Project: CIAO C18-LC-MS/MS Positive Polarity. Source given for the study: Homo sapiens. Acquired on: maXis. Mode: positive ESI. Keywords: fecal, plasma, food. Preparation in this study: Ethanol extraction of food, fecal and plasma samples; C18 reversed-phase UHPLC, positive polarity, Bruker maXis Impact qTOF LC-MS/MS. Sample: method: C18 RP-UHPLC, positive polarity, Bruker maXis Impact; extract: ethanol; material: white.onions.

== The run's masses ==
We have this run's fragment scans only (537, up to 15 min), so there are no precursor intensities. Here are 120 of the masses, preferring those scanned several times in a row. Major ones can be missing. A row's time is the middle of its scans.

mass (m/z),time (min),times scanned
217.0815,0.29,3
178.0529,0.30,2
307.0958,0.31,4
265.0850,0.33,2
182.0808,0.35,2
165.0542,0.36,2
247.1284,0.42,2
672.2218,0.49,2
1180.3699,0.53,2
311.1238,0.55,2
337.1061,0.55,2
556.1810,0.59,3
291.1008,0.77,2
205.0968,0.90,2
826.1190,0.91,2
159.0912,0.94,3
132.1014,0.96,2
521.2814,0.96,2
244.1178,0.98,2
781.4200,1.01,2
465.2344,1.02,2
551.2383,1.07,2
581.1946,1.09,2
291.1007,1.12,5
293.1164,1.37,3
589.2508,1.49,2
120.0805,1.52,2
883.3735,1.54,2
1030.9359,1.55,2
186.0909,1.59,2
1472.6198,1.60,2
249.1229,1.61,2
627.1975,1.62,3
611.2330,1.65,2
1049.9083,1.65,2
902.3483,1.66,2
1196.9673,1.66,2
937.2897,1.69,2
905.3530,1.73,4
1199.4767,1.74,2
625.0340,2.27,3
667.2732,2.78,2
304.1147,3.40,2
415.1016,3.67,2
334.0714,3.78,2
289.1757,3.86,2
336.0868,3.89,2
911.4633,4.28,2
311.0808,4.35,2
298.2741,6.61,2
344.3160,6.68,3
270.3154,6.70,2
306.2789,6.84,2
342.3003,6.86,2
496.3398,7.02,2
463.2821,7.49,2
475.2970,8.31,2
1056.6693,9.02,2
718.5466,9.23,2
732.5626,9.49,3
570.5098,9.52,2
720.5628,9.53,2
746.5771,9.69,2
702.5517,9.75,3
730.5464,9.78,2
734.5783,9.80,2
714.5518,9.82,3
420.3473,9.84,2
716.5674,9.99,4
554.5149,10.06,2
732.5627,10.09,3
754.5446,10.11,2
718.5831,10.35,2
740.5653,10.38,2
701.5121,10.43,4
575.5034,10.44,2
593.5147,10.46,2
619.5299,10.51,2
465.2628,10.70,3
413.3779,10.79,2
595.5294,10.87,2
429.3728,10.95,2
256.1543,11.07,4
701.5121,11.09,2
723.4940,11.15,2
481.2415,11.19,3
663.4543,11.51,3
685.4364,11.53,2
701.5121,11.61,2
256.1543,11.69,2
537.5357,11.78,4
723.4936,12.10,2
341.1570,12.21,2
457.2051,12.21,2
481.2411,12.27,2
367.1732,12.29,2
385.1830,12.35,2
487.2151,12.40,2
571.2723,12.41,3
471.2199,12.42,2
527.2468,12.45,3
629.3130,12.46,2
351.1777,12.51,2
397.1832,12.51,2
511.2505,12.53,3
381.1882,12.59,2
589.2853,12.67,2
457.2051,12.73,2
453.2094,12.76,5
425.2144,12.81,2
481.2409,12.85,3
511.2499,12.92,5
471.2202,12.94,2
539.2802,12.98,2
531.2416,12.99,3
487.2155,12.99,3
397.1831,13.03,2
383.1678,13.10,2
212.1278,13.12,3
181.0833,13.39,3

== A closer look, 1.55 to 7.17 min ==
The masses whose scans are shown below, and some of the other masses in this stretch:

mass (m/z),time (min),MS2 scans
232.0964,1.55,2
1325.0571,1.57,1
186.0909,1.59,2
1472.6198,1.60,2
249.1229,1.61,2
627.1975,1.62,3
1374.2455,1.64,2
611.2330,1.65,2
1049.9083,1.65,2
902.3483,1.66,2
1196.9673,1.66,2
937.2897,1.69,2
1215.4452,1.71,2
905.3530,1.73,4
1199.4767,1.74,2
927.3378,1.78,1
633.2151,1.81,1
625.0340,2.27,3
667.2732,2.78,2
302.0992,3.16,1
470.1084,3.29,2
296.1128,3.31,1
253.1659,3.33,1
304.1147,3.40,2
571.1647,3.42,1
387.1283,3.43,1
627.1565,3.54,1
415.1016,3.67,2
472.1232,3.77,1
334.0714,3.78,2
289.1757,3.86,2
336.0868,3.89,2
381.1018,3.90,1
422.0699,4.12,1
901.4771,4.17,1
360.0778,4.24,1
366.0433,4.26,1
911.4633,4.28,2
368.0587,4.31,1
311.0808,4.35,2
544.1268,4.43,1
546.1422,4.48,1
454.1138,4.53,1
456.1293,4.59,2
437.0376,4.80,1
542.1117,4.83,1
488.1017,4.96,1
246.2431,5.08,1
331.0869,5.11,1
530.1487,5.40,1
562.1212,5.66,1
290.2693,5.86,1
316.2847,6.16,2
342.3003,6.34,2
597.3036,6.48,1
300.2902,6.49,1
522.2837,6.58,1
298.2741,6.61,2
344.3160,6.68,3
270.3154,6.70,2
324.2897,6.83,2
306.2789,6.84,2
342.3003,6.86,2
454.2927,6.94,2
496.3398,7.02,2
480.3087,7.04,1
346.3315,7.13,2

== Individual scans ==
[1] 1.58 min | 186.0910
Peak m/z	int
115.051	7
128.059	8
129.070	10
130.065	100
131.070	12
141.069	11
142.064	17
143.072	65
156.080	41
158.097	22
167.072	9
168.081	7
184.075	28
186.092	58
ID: The ion is C12H12NO+. (p = 1.00).
Fragment ions:
- m/z 129.070 C10H9+ (loss of C2H3NO)
- m/z 130.065 C9H8N+ (loss of C3H4O)
- m/z 141.069 C11H9+ (loss of CH3NO)
- m/z 143.072 C10H9N+•
- m/z 156.080 C11H10N+ (loss of CH2O)
- m/z 158.097 C11H12N+ (loss of CO)
- m/z 168.081 C12H10N+ (loss of H2O)
- m/z 186.092 precursor

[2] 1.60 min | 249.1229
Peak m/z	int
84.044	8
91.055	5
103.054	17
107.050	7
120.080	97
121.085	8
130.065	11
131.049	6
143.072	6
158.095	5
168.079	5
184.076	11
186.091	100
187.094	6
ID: The ion is C13H17N2O3+. Another ion of the same compound would help confirm this. (p = 0.95).
Fragment ions:
- m/z 84.044 C4H6NO+
- m/z 91.055 C7H7+
- m/z 103.054 C8H7+
- m/z 107.050 C7H7O+
- m/z 120.080 C8H10N+
- m/z 130.065 C9H8N+
- m/z 131.049 C9H7O+
- m/z 184.076 C12H10NO+
- m/z 186.091 C12H12NO+ (loss of CH5NO2)

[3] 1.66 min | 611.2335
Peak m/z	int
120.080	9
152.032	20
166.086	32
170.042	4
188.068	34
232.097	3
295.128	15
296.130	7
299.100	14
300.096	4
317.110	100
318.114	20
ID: The ion is C28H36N4NaO10+. (p = 0.98).
Fragment ions:
- m/z 152.032 C5H7NNaO3+
- m/z 166.086 C9H12NO2+
- m/z 188.068 C9H11NNaO2+
- m/z 295.128 C14H19N2O5+
- m/z 299.100 C14H16N2NaO4+
- m/z 317.110 C14H18N2NaO5+

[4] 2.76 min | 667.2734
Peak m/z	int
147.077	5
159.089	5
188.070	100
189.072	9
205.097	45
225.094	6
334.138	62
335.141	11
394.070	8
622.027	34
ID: The ion is C32H39N6O10+. (p = 1.00). Likely class: Carboxylic acids and derivatives.
Fragment ions:
- m/z 147.077 C5H11N2O3+
- m/z 188.070 C11H10NO2+
- m/z 205.097 C11H13N2O2+
- m/z 334.138 C16H20N3O5+

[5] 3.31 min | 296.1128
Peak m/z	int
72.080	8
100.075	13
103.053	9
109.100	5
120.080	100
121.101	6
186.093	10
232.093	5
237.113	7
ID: Tentative composition C14H18NO6+. (p = 0.81).
Fragment ions:
- m/z 72.080 C4H10N+
- m/z 100.075 C5H10NO+
- m/z 103.053 C8H7+
- m/z 109.100 C8H13+
- m/z 120.080 C8H10N+
- m/z 121.101 C9H13+

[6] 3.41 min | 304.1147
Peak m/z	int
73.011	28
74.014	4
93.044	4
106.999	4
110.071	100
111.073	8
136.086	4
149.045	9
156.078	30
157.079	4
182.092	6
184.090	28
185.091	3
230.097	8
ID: Tentative formulas, best first: C12H22N3O2S2+ 0.26.

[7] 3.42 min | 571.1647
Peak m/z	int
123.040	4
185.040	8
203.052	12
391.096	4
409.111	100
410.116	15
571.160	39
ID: Likely Sibiricose A6, COc1cc(C=CC(=O)OC2C(O)C(CO)OC2(CO)OC2OC(CO)C(O)C(O)C2O)cc(OC)c1O or a close isomer (C23H32O15, [M+Na]+). (p = 0.90). Likely class: Cinnamic acids and derivatives.
Fragment ions:
- m/z 203.052 C6H12NaO6+
- m/z 571.160 precursor

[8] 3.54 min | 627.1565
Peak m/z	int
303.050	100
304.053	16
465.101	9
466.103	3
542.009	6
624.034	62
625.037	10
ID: The ion is C27H31O17+. (p = 0.99). Likely class: Flavonoids.
Fragment ions:
- m/z 303.050 C15H11O7+
- m/z 465.101 C21H21O12+
Structure candidates, most likely first:
- 18% Delphinidin 3,5-diglucoside, OCC1OC(Oc2cc3c(OC4OC(CO)C(O)C(O)C4O)cc(O)cc3[o+]c2-c2cc(O)c(O)c(O)c2)C(O)C(O)C1O as [M]+
- 8% q-Gal-glu, O=c1c(OC2OC(CO)C(O)C(O)C2O)c(-c2ccc(O)c(O)c2)oc2cc(OC3OC(CO)C(O)C(O)C3O)cc(O)c12 as [M+H]+
- 74% none of these

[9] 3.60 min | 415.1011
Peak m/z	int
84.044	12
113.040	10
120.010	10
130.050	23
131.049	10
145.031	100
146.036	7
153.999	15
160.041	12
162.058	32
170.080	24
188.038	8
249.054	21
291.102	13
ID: Small ions: 130.050 C5H8NO3+, 84.044 C4H6NO+.

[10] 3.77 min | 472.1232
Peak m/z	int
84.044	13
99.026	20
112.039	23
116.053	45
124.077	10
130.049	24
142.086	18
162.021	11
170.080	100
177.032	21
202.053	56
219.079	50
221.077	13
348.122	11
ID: Small ions: 142.086 C7H12NO2+, 130.049 C5H8NO3+, 112.039 C5H6NO2+, 84.044 C4H6NO+.

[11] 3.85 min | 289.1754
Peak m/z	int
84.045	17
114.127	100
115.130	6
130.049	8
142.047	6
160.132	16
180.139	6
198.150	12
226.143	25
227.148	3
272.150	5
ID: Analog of gamma-Glutamylleucine (CC(C)CC(NC(=O)CCC(N)C(=O)O)C(=O)O); mass difference +28.0313, +C2H4. 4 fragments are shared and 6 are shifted. Likely C13H24N2O5, observed as [M+H]+. The link is tentative.
Fragment ions:
- m/z 84.045 C4H6NO+
- m/z 114.127 C7H16N+
- m/z 160.132 C8H18NO2+
- m/z 180.139 C11H18NO+
- m/z 226.143 C12H20NO3+ (loss of CH5NO2)
- m/z 272.150 C13H22NO5+ (loss of NH3)

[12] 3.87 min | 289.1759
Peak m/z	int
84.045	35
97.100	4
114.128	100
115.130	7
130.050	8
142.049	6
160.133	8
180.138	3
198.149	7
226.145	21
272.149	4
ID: Level 3: related to the [M+H]+ ion of gamma-Glutamylleucine, CC(C)CC(NC(=O)CCC(N)C(=O)O)C(=O)O, with +C2H4 (+28.0313 Da). (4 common, 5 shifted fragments) That gives C13H24N2O5 ([M+H]+). The scaffold is a hypothesis.
Fragment ions:
- m/z 84.045 C4H6NO+
- m/z 97.100 C7H13+
- m/z 114.128 C7H16N+
- m/z 130.050 C5H8NO3+
- m/z 142.049 C6H8NO3+
- m/z 160.133 C8H18NO2+
- m/z 180.138 C11H18NO+
- m/z 198.149 C11H20NO2+ (loss of C2H5NO3)

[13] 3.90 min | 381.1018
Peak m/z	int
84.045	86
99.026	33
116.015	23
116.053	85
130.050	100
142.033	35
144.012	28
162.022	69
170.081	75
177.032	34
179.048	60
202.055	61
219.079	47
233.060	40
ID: Small ions: 170.081 C8H12NO3+, 130.050 C5H8NO3+, 84.045 C4H6NO+. Tentative formulas, best first: C19H17N4O3S+ 0.42.

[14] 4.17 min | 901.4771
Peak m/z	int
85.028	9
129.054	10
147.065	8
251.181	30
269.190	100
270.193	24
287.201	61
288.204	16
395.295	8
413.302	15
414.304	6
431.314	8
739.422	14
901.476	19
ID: The ion is C45H73O18+. (p = 0.97). Likely class: Steroids and steroid derivatives.
Fragment ions:
- m/z 85.028 C4H5O2+
- m/z 129.054 C6H9O3+
- m/z 147.065 C6H11O4+
- m/z 269.190 C19H25O+
- m/z 287.201 C19H27O2+
- m/z 395.295 C27H39O2+
- m/z 413.302 C27H41O3+
- m/z 431.314 C27H43O4+
- m/z 739.422 C39H63O13+
- m/z 901.476 precursor
Structure candidates, most likely first:
- 15% CC(CCC1(O)OC2CC3C4CC=C5CC(O)CC(OC6OC(CO)C(O)C(O)C6O)C5(C)C4CCC3(C)C2C1C)COC1OC(CO)C(O)C(O)C1OC1OC(C)C(O)C(O)C1O as [M+H-H2O]+
- 9% CC(CCC1(O)OC2CC3C4CC=C5CC(O)CC(OC6OC(CO)C(O)C(O)C6OC6OC(C)C(O)C(O)C6O)C5(C)C4CCC3(C)C2C1C)COC1OC(CO)C(O)C(O)C1O as [M+H-H2O]+
- 8% CC(CCC1(O)OC2CC3C4=CC=C5CC(OC6OC(CO)C(O)C(O)C6OC6OC(C)C(O)C(O)C6O)CCC5(C)C4CCC3(C)C2C1C)COC1OC(CO)C(O)C(O)C1O as [M+H]+
- 4% CC1CCC2(OC1)OC1CC3C4CC=C5CC(OC6OC(CO)C(O)C(OC7OC(CO)C(O)C(O)C7O)C6OC6OC(C)C(O)C(O)C6O)CC(O)C5(C)C4CCC3(C)C1C2C as [M+H]+
- 3% CC(CCC1(O)OC2CC3C4CC=C5CC(OC6OC(CO)C(O)C(O)C6OC6OC(C)C(O)C(O)C6O)CC(O)C5(C)C4CCC3(C)C2C1C)COC1OC(CO)C(O)C(O)C1O as [M+H-H2O]+ (in silico)
- 61% none of these

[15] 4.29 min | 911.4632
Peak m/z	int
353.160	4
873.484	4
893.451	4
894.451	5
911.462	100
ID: Tentative composition C46H71O18+.

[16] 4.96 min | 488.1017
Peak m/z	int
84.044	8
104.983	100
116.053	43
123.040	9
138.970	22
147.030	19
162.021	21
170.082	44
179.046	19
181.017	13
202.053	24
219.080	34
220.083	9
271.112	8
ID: Small ions: 84.044 C4H6NO+.

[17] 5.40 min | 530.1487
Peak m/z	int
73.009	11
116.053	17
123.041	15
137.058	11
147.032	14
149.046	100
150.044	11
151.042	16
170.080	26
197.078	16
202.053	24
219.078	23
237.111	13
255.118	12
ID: Reads as siloxane background ion. (p = 0.95)

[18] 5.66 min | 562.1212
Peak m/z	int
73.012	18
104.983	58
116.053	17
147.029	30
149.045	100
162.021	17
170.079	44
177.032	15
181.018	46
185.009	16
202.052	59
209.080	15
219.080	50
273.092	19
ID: Not annotated.

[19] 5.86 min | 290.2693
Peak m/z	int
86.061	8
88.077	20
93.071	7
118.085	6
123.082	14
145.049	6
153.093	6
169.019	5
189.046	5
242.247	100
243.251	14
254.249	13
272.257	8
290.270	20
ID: Tentative composition C16H36NO3+. The call may need more than this one scan. (p = 0.52).
Fragment ions:
- m/z 86.061 C4H8NO+
- m/z 93.071 C7H9+
- m/z 242.247 C15H32NO+ (loss of CH4O2)
- m/z 254.249 C16H32NO+ (loss of 2 H2O)
- m/z 272.257 C16H34NO2+ (loss of H2O)
- m/z 290.270 precursor

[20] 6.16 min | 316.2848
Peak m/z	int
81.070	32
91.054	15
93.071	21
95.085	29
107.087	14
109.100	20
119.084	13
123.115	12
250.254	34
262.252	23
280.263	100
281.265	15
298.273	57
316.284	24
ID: The ion is C18H38NO3+. (p = 0.98).
Fragment ions:
- m/z 81.070 C6H9+
- m/z 91.054 C7H7+
- m/z 93.071 C7H9+
- m/z 95.085 C7H11+
- m/z 109.100 C8H13+
- m/z 119.084 C9H11+
- m/z 250.254 C17H32N+
- m/z 262.252 C18H32N+ (loss of 3 H2O)
- m/z 280.263 C18H34NO+ (loss of 2 H2O)
- m/z 298.273 C18H36NO2+ (loss of H2O)
- m/z 316.284 precursor

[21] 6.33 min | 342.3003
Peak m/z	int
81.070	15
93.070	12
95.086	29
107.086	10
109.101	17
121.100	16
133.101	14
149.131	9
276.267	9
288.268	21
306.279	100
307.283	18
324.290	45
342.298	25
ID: Ion C20H40NO3+, likely [M+H]+ of C20H39NO3; structure open. (p = 0.88).
Fragment ions:
- m/z 81.070 C6H9+
- m/z 93.070 C7H9+
- m/z 95.086 C7H11+
- m/z 107.086 C8H11+
- m/z 109.101 C8H13+
- m/z 121.100 C9H13+
- m/z 133.101 C10H13+
- m/z 276.267 C19H34N+
- m/z 288.268 C20H34N+ (loss of 3 H2O)
- m/z 306.279 C20H36NO+ (loss of 2 H2O)
- m/z 324.290 C20H38NO2+ (loss of H2O)
- m/z 342.298 precursor

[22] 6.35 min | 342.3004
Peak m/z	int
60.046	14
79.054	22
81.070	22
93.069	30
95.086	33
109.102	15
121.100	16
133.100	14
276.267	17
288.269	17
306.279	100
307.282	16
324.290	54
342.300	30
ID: Ion C20H40NO3+, likely [M+H]+ of C20H39NO3; structure open. (p = 0.88).
Fragment ions:
- m/z 79.054 C6H7+
- m/z 81.070 C6H9+
- m/z 93.069 C7H9+
- m/z 95.086 C7H11+
- m/z 109.102 C8H13+
- m/z 121.100 C9H13+
- m/z 276.267 C19H34N+
- m/z 288.269 C20H34N+ (loss of 3 H2O)
- m/z 306.279 C20H36NO+ (loss of 2 H2O)
- m/z 324.290 C20H38NO2+ (loss of H2O)
- m/z 342.300 precursor

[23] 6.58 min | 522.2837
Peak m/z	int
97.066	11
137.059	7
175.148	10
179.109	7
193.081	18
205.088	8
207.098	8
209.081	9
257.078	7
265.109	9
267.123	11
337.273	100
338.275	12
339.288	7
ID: The ion is C24H45NO9P+. (p = 0.90). Likely class: Glycerophospholipids.
Fragment ions:
- m/z 137.059 C8H9O2+
- m/z 175.148 C13H19+
- m/z 257.078 C8H18O7P+
- m/z 267.123 C14H19O5+
- m/z 337.273 C21H37O3+
- m/z 339.288 C21H39O3+

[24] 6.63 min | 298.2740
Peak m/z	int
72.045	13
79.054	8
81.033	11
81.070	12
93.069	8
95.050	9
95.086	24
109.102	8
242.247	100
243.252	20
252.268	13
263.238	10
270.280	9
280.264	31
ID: The ion is C18H36NO2+. (p = 0.98).
Fragment ions:
- m/z 79.054 C6H7+
- m/z 81.033 C5H5O+
- m/z 81.070 C6H9+
- m/z 93.069 C7H9+
- m/z 95.050 C6H7O+
- m/z 95.086 C7H11+
- m/z 242.247 C15H32NO+ (loss of C3H4O)
- m/z 252.268 C17H34N+ (loss of CH2O2)
- m/z 263.238 C18H31O+ (loss of H2O + NH3)
- m/z 280.264 C18H34NO+ (loss of H2O)

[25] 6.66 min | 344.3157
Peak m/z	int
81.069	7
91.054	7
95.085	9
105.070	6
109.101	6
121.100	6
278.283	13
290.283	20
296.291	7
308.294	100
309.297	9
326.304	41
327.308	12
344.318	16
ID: Ion C20H42NO3+, likely [M+H]+ of C20H41NO3; structure open. (p = 0.95).
Fragment ions:
- m/z 81.069 C6H9+
- m/z 91.054 C7H7+
- m/z 95.085 C7H11+
- m/z 105.070 C8H9+
- m/z 109.101 C8H13+
- m/z 121.100 C9H13+
- m/z 278.283 C19H36N+
- m/z 290.283 C20H36N+ (loss of 3 H2O)
- m/z 308.294 C20H38NO+ (loss of 2 H2O)
- m/z 326.304 C20H40NO2+ (loss of H2O)
- m/z 344.318 precursor

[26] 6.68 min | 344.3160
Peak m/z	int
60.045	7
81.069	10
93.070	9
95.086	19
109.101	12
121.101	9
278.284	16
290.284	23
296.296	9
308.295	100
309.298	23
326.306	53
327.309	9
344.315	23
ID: Ion C20H42NO3+, likely [M+H]+ of C20H41NO3; structure open. (p = 0.96).
Fragment ions:
- m/z 81.069 C6H9+
- m/z 93.070 C7H9+
- m/z 95.086 C7H11+
- m/z 109.101 C8H13+
- m/z 121.101 C9H13+
- m/z 278.284 C19H36N+
- m/z 290.284 C20H36N+ (loss of 3 H2O)
- m/z 296.296 C19H38NO+ (loss of CH4O2)
- m/z 308.295 C20H38NO+ (loss of 2 H2O)
- m/z 326.306 C20H40NO2+ (loss of H2O)
- m/z 344.315 precursor

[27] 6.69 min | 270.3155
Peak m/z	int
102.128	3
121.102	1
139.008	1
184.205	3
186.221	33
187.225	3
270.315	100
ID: The ion is C18H40N+. (p = 1.00).
Fragment ions:
- m/z 102.128 C6H16N+
- m/z 184.205 C12H26N+ (loss of C6H14)
- m/z 186.221 C12H28N+ (loss of C6H12)
- m/z 270.315 precursor

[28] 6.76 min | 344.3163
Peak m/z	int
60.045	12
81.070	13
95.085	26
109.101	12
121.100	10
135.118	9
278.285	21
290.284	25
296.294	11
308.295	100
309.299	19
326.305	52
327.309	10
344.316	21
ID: Ion C20H42NO3+, likely [M+H]+ of C20H41NO3; structure open. (p = 0.95).
Fragment ions:
- m/z 60.045 C2H6NO+
- m/z 81.070 C6H9+
- m/z 95.085 C7H11+
- m/z 109.101 C8H13+
- m/z 121.100 C9H13+
- m/z 135.118 C10H15+
- m/z 290.284 C20H36N+ (loss of 3 H2O)
- m/z 296.294 C19H38NO+ (loss of CH4O2)
- m/z 308.295 C20H38NO+ (loss of 2 H2O)
- m/z 326.305 C20H40NO2+ (loss of H2O)
- m/z 344.316 precursor

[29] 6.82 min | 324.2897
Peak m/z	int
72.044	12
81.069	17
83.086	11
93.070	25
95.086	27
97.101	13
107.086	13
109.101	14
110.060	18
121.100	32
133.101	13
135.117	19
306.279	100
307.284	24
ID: A weak lead: SPB 20:3;O2, C20H37NO2, [M+H]+. (p = 0.52).
Fragment ions:
- m/z 72.044 C3H6NO+
- m/z 81.069 C6H9+
- m/z 93.070 C7H9+
- m/z 95.086 C7H11+
- m/z 97.101 C7H13+
- m/z 107.086 C8H11+
- m/z 109.101 C8H13+
- m/z 110.060 C6H8NO+
- m/z 121.100 C9H13+
- m/z 133.101 C10H13+
- m/z 135.117 C10H15+
- m/z 306.279 C20H36NO+ (loss of H2O)

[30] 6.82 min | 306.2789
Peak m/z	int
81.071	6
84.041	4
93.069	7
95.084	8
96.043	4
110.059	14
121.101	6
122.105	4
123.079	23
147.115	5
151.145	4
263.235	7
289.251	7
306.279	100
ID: Elutes with scan 29, and together they fit one molecule, C20H37NO2, as [M+H]+ there and [M+H-H2O]+ here. So this ion is probably C20H36NO+.
Fragment ions:
- m/z 93.069 C7H9+
- m/z 95.084 C7H11+
- m/z 96.043 C5H6NO+
- m/z 110.059 C6H8NO+
- m/z 121.101 C9H13+
- m/z 123.079 C8H11O+
- m/z 289.251 C20H33O+ (loss of NH3)
- m/z 306.279 precursor

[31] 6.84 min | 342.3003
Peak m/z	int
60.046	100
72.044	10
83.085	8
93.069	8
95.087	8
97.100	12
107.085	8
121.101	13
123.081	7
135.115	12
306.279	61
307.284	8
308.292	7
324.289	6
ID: Ion C20H40NO3+, likely [M+H]+ of C20H39NO3; structure open.

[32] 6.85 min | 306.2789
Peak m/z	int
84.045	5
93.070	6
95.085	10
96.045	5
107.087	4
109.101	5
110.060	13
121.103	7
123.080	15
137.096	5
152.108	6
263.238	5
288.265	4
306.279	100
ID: Appears at about the same time as scan 29, and the two masses fit one molecule, C20H37NO2, as [M+H]+ there and [M+H-H2O]+ here. The ion is then C20H36NO+.
Fragment ions:
- m/z 84.045 C4H6NO+
- m/z 93.070 C7H9+
- m/z 95.085 C7H11+
- m/z 96.045 C5H6NO+
- m/z 109.101 C8H13+
- m/z 110.060 C6H8NO+
- m/z 123.080 C8H11O+
- m/z 137.096 C9H13O+
- m/z 152.108 C9H14NO+
- m/z 263.238 C18H31O+ (loss of C2H5N)
- m/z 306.279 precursor

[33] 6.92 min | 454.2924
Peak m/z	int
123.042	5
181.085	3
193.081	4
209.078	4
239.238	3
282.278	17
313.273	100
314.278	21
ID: Lipid: LPE 16:0 (C21H44NO7P, [M+H]+).
Fragment ions:
- m/z 282.278 C18H36NO+
- m/z 313.273 C19H37O3+

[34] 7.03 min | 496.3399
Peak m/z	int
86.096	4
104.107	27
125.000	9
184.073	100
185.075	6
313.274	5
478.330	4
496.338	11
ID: Fragments are those of a lysophosphatidylcholine. Mass fits LPC 16:0, C24H50NO7P, as [M+H]+.
Fragment ions:
- m/z 104.107 C5H14NO+
- m/z 125.000 C2H6O4P+
- m/z 184.073 C5H15NO4P+
- m/z 313.274 C19H37O3+
- m/z 478.330 C24H49NO6P+ (loss of H2O)
- m/z 496.338 precursor

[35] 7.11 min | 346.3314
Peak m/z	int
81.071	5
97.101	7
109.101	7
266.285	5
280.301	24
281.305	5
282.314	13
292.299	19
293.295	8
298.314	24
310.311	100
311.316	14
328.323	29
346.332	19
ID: Tentative composition C20H44NO3+. Another ion of the same compound would help confirm this. (p = 0.85).
Fragment ions:
- m/z 97.101 C7H13+
- m/z 109.101 C8H13+
- m/z 282.314 C19H40N+ (loss of CH2O2 + H2O)
- m/z 292.299 C20H38N+ (loss of 3 H2O)
- m/z 310.311 C20H40NO+ (loss of 2 H2O)
- m/z 346.332 precursor

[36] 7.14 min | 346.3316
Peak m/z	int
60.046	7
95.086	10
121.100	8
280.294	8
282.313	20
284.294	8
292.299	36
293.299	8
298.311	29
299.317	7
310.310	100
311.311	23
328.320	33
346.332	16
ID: Ion C20H44NO3+, likely [M+H]+ of C20H43NO3; structure open. (p = 0.97).
Fragment ions:
- m/z 284.294 C18H38NO+ (loss of C2H6O2)
- m/z 292.299 C20H38N+ (loss of 3 H2O)
- m/z 298.311 C19H40NO+ (loss of CH4O2)
- m/z 310.310 C20H40NO+ (loss of 2 H2O)
- m/z 328.320 C20H42NO2+ (loss of H2O)
- m/z 346.332 precursor

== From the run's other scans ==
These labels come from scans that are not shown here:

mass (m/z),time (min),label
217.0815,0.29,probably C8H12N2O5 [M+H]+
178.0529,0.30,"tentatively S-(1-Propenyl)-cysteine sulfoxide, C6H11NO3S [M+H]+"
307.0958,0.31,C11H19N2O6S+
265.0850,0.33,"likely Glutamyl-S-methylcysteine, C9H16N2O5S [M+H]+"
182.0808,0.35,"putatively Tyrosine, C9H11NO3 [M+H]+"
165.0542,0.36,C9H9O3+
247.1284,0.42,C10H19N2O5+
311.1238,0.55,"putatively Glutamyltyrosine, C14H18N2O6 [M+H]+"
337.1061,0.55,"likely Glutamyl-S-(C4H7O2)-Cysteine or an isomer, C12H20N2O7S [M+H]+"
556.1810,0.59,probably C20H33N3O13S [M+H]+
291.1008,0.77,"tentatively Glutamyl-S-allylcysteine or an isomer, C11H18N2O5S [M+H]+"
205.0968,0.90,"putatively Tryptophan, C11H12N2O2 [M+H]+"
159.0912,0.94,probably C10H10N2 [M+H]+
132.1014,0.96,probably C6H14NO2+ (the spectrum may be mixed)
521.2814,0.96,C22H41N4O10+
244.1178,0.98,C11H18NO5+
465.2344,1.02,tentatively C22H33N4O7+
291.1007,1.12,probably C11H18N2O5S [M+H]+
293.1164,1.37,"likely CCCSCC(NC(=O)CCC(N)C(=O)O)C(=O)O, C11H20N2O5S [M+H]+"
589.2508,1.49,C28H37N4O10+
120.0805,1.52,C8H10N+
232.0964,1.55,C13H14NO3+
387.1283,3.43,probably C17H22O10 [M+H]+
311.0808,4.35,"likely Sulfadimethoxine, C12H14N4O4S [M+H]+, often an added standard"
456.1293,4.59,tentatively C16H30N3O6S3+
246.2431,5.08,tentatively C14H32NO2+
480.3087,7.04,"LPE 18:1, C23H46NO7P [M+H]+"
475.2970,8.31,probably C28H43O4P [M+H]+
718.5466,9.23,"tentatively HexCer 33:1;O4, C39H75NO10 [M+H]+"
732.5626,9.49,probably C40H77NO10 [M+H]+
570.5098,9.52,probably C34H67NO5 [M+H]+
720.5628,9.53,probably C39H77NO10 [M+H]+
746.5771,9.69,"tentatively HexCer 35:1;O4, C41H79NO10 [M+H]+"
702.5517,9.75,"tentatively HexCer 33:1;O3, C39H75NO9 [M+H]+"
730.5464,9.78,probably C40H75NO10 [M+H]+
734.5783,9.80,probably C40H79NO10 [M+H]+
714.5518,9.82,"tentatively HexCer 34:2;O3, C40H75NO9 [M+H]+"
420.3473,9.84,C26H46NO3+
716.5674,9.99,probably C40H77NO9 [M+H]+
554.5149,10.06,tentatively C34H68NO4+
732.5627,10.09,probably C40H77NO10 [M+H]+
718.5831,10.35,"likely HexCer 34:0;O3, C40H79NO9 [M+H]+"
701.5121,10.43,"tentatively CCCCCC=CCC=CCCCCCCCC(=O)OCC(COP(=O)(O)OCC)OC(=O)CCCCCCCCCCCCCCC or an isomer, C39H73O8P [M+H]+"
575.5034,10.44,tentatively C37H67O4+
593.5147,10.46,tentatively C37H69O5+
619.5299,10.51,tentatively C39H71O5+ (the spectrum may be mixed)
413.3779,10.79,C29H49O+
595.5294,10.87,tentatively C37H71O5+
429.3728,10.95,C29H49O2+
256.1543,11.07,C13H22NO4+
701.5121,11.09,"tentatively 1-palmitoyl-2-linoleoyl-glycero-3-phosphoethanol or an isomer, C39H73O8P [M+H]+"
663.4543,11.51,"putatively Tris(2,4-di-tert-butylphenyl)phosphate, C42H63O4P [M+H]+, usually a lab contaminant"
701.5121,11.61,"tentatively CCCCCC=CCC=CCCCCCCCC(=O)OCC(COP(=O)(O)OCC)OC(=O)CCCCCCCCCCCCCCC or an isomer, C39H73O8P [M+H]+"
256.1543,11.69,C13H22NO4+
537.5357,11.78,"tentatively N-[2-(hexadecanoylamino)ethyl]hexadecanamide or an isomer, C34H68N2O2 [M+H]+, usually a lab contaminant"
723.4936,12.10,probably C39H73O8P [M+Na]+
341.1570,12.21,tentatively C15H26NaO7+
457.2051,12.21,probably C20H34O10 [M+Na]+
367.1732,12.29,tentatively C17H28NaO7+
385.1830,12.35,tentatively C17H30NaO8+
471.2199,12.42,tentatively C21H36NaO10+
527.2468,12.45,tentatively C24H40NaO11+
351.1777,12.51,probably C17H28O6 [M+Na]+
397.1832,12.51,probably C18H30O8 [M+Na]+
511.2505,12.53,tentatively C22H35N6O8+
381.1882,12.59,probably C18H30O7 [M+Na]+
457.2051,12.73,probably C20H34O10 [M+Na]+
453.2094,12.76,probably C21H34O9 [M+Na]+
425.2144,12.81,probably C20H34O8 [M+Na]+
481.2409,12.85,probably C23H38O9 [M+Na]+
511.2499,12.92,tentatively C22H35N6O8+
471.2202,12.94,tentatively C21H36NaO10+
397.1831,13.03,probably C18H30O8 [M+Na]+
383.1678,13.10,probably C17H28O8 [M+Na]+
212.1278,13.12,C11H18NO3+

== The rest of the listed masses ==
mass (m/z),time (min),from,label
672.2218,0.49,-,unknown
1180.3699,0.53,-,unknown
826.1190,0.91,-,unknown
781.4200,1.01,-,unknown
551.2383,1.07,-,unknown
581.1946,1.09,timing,probably [2M+H]+ of the molecule that gives 291.1007 (C11H18N2O5S)
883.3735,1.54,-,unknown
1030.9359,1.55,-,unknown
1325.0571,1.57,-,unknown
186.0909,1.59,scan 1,C12H12NO+
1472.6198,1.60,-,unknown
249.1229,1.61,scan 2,probably C13H17N2O3+
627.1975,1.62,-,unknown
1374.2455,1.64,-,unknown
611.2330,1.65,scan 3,C28H36N4NaO10+
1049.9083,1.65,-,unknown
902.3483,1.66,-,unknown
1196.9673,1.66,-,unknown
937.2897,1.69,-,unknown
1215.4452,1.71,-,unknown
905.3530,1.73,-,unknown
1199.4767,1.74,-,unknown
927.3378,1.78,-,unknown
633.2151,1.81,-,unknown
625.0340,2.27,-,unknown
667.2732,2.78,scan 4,C32H39N6O10+
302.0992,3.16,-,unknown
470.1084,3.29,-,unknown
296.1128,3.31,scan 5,tentatively C14H18NO6+
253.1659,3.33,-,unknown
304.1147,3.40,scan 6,unknown
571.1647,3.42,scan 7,"likely Sibiricose A6 or an isomer, C23H32O15 [M+Na]+"
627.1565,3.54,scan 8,C27H31O17+
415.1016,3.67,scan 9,unknown
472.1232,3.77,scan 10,unknown
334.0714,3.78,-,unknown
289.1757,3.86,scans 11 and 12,probably C13H24N2O5 [M+H]+
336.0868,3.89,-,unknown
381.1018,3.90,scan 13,unknown
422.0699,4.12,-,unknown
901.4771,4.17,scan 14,C45H73O18+
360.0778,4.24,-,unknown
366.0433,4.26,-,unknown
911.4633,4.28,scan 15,tentatively C46H71O18+
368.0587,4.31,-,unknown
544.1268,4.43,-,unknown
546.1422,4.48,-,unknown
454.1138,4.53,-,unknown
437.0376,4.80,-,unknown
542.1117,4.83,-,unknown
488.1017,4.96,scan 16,unknown
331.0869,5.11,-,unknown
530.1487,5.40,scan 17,probably a siloxane background ion
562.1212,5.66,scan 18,unknown
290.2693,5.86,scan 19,tentatively C16H36NO3+
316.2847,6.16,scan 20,C18H38NO3+
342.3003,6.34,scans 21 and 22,probably C20H39NO3 [M+H]+
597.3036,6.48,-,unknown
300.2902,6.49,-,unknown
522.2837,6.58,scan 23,C24H45NO9P+
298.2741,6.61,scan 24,C18H36NO2+
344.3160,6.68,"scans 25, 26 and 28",probably C20H41NO3 [M+H]+
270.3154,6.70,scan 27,C18H40N+
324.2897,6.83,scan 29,"tentatively SPB 20:3;O2, C20H37NO2 [M+H]+"
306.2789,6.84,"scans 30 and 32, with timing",probably [M+H-H2O]+ of the molecule that gives 324.2897 (tentatively SPB 20:3;O2)
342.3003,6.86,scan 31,probably C20H39NO3 [M+H]+
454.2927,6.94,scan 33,"LPE 16:0, C21H44NO7P [M+H]+"
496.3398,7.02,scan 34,"LPC 16:0, C24H50NO7P [M+H]+"
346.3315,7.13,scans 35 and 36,probably C20H43NO3 [M+H]+
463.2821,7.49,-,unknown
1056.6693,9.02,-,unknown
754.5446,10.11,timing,probably [M+Na]+ of the molecule that gives 732.5627 (C40H77NO10)
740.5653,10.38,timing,probably [M+Na]+ of the molecule that gives 718.5831 (likely HexCer 34:0;O3)
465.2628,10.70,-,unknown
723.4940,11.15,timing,probably [M+Na]+ of the molecule that gives 701.5121 (C39H73O8P)
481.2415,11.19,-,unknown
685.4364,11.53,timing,"probably [M+Na]+ of the molecule that gives 663.4543 (putatively Tris(2,4-di-tert-butylphenyl)phosphate), usually a lab contaminant"
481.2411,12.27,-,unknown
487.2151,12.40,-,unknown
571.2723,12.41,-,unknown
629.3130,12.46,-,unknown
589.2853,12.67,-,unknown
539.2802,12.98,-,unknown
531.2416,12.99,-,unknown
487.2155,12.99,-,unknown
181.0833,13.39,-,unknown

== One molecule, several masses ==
- At 1.12 min, 2 masses probably come from one molecule, C11H18N2O5S: 291.1007 [M+H]+ and 581.1946 [2M+H]+.
- At 6.83 min, 2 masses probably come from one molecule, tentatively SPB 20:3;O2 (C20H37NO2): 324.2897 [M+H]+ and 306.2789 [M+H-H2O]+.
- At 10.09 min, 2 masses probably come from one molecule, C40H77NO10: 732.5627 [M+H]+ and 754.5446 [M+Na]+.
- At 10.35 min, 2 masses probably come from one molecule, likely HexCer 34:0;O3 (C40H79NO9): 718.5831 [M+H]+ and 740.5653 [M+Na]+.
- At 11.09 min, 2 masses probably come from one molecule, tentatively 1-palmitoyl-2-linoleoyl-glycero-3-phosphoethanol or an isomer (C39H73O8P): 701.5121 [M+H]+ and 723.4940 [M+Na]+.
- At 11.51 min, 2 masses probably come from one molecule, putatively Tris(2,4-di-tert-butylphenyl)phosphate (C42H63O4P), usually a lab contaminant: 663.4543 [M+H]+ and 685.4364 [M+Na]+.